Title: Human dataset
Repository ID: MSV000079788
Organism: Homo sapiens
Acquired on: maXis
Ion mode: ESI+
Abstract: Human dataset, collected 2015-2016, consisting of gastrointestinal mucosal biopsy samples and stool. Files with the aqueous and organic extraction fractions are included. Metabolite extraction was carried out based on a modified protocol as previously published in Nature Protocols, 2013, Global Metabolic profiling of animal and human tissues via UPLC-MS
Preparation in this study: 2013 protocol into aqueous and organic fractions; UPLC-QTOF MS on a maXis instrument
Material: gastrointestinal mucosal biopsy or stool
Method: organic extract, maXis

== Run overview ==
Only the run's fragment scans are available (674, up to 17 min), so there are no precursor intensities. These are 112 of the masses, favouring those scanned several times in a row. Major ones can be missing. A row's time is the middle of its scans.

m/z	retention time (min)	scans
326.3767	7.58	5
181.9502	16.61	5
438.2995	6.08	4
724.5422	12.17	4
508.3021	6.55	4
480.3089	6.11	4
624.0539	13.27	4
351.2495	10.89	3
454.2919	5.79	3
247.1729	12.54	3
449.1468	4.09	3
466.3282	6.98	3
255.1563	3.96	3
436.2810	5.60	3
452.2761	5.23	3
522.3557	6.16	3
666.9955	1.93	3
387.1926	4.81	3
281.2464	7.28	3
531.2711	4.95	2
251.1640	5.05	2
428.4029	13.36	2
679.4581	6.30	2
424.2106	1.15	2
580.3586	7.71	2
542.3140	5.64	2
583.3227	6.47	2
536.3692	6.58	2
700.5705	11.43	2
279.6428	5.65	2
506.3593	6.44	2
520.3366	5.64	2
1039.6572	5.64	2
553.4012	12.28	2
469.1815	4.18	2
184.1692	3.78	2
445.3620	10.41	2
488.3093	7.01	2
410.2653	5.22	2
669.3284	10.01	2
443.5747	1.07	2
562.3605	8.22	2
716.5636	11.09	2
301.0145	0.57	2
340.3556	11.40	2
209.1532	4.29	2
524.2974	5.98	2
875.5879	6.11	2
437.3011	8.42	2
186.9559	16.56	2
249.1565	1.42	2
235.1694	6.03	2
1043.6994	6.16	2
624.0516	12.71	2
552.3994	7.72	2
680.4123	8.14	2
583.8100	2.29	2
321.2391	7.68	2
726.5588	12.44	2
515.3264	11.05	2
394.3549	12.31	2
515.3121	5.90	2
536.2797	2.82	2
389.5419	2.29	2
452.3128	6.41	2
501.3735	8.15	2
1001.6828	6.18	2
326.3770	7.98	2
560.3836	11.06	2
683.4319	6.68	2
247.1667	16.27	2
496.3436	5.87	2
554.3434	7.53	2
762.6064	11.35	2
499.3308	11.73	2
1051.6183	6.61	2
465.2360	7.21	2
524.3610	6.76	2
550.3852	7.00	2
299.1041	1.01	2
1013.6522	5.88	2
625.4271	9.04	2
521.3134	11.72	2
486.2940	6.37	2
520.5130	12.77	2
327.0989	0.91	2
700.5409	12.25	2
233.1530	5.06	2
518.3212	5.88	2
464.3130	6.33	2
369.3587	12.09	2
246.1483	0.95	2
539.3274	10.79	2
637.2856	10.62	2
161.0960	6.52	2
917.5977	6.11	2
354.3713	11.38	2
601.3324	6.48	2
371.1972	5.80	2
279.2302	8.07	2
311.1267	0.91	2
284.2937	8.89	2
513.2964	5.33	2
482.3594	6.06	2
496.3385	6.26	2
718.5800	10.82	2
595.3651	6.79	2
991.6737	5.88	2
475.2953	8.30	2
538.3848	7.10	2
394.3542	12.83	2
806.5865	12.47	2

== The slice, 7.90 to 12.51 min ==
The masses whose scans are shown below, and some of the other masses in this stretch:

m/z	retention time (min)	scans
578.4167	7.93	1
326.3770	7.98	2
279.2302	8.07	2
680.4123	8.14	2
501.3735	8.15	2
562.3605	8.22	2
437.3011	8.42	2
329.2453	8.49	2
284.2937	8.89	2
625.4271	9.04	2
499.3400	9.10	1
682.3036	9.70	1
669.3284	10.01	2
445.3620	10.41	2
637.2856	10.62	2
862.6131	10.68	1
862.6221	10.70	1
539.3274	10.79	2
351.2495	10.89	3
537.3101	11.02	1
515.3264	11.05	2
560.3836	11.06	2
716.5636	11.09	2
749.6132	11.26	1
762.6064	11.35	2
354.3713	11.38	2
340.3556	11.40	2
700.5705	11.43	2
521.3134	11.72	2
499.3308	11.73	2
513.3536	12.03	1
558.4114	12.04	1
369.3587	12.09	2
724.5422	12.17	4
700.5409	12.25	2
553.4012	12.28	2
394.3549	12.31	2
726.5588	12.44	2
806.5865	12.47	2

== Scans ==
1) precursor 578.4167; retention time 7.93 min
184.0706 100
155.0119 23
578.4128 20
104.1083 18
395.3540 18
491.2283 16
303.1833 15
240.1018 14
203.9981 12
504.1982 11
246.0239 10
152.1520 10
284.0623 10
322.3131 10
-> Tentative composition C30H61NO7P+.

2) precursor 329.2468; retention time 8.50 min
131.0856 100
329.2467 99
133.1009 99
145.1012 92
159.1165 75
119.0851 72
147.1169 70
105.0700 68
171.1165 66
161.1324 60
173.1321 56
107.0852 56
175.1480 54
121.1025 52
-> C22H32O2, [M+H]+: FA 22:6 or an isomer (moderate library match).
Assigned peaks: m/z 105.0700 C8H9+; m/z 107.0852 C8H11+; m/z 119.0851 C9H11+; m/z 131.0856 C10H11+; m/z 133.1009 C10H13+; m/z 145.1012 C11H13+; m/z 147.1169 C11H15+; m/z 159.1165 C12H15+; m/z 161.1324 C12H17+; m/z 171.1165 C13H15+; m/z 173.1321 C13H17+; m/z 175.1480 C13H19+; m/z 329.2467 C22H33O2+ precursor

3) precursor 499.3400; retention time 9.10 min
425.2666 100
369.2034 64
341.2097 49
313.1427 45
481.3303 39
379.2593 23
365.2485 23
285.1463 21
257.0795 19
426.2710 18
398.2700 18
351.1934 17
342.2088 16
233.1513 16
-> Tentative composition C31H47O5+. (p = 0.88).
Assigned peaks: m/z 257.0795 C15H13O4+; m/z 313.1427 C19H21O4+; m/z 341.2097 C22H29O3+; m/z 365.2485 C25H33O2+; m/z 425.2666 C27H37O4+ (C4H10O lost); m/z 481.3303 C31H45O4+ (H2O lost)

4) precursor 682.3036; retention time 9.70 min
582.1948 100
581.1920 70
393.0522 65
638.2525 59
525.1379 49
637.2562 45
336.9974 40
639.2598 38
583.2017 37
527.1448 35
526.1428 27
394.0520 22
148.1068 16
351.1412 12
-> No confident match or formula.

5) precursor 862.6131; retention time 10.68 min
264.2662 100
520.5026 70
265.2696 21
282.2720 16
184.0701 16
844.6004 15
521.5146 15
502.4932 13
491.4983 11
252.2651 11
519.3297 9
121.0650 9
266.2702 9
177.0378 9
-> Tentative composition C46H89NO11P+.

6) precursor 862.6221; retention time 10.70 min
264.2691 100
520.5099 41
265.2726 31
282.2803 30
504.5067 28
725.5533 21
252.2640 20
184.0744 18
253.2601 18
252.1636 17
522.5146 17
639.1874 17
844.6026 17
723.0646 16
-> Likely formula C46H87NO13 ([M+H]+, ion C46H88NO13+).

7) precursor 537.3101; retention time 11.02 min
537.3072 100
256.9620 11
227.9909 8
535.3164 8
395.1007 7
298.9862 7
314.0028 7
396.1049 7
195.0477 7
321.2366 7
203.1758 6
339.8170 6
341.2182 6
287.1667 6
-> Tentative composition C31H47NaO4P+. This ion alone may not settle the call.

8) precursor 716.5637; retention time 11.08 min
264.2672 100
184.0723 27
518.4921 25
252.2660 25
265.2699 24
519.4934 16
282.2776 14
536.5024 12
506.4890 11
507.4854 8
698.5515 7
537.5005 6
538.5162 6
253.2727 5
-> Likely formula C40H77NO9 ([M+H]+, ion C40H78NO9+). (p = 0.96). Class: Sphingolipids.
Assigned peaks: m/z 264.2672 C18H34N+; m/z 282.2776 C18H36NO+; m/z 518.4921 C34H64NO2+; m/z 519.4934 C38H63+; m/z 536.5024 C34H66NO3+; m/z 537.5005 C38H65O+; m/z 538.5162 C34H68NO3+

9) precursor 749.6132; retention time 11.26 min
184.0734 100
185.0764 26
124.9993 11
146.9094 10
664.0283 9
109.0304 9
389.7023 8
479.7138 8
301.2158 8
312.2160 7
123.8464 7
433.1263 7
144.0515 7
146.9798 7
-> A weak lead: PC O-33:1, C41H82NO7P, [M+NH4]+. (p = 0.61).
Assigned peaks: m/z 124.9993 C2H6O4P+; m/z 184.0734 C5H15NO4P+; m/z 301.2158 C20H29O2+; m/z 312.2160 C17H30NO4+

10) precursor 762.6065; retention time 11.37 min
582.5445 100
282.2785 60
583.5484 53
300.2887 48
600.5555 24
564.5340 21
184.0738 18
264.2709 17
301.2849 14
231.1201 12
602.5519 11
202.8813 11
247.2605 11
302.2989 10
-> Lipid HexCer 36:0;O4 (C42H83NO10, [M+H]+); chains and positions are not fixed. (p = 0.92).
Assigned peaks: m/z 282.2785 C18H36NO+; m/z 300.2887 C18H38NO2+; m/z 564.5340 C36H70NO3+; m/z 582.5445 C36H72NO4+; m/z 600.5555 C36H74NO5+; m/z 602.5519 C39H72NO3+

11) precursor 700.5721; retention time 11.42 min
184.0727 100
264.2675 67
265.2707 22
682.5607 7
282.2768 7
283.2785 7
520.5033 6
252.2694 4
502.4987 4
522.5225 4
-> The fragments point to hexosylceramide: HexCer 18:1;O2/16:0, C40H77NO8, [M+H]+.
Assigned peaks: m/z 252.2694 C17H34N+; m/z 264.2675 C18H34N+; m/z 502.4987 C34H64NO+; m/z 522.5225 C34H68NO2+; m/z 682.5607 C40H76NO7+ (H2O lost)

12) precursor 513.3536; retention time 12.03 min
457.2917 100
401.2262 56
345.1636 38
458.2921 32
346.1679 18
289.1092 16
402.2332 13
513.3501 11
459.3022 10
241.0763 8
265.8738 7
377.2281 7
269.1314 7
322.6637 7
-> Losses from the precursor: C4H8 to 457.2917.

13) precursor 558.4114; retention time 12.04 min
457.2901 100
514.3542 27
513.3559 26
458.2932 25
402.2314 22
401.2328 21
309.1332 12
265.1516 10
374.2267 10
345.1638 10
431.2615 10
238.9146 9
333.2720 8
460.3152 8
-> Losses from the precursor: C2H7N to 513.3559.

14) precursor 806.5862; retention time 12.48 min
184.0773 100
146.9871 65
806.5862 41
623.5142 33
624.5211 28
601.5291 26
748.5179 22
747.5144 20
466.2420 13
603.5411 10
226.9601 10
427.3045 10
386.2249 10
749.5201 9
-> Losses from the precursor: C3H9N to 747.5144.

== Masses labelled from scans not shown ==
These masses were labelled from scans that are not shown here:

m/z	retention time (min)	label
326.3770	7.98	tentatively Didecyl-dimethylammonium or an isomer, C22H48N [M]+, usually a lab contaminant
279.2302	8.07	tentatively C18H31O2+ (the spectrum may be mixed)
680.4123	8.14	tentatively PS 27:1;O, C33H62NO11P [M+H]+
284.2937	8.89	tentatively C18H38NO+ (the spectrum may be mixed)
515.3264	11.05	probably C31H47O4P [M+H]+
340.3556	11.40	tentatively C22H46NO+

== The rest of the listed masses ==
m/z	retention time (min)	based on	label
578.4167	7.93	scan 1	tentatively C30H61NO7P+
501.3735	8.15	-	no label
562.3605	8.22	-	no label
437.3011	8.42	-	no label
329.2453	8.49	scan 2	tentatively FA 22:6 or an isomer, C22H32O2 [M+H]+
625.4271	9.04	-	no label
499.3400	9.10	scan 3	tentatively C31H47O5+
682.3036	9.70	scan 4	no label
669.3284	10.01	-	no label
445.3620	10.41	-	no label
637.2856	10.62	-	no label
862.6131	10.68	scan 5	tentatively C46H89NO11P+
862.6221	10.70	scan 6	probably C46H87NO13 [M+H]+
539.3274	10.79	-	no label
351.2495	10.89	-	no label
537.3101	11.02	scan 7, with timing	probably [M+Na]+ of the molecule that gives 515.3264 (C31H47O4P)
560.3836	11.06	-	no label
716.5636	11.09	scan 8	probably C40H77NO9 [M+H]+
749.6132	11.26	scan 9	tentatively PC O-33:1, C41H82NO7P [M+NH4]+
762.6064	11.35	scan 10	HexCer 36:0;O4, C42H83NO10 [M+H]+
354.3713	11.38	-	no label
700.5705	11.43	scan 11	HexCer 18:1;O2/16:0, C40H77NO8 [M+H]+
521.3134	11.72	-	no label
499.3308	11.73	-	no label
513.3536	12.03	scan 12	no label
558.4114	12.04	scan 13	no label
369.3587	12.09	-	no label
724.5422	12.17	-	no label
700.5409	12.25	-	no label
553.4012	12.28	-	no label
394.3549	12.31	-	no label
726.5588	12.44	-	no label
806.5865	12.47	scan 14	no label

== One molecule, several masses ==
- At 11.05 min, 2 masses probably come from one molecule, C31H47O4P: 515.3264 [M+H]+ and 537.3101 [M+Na]+.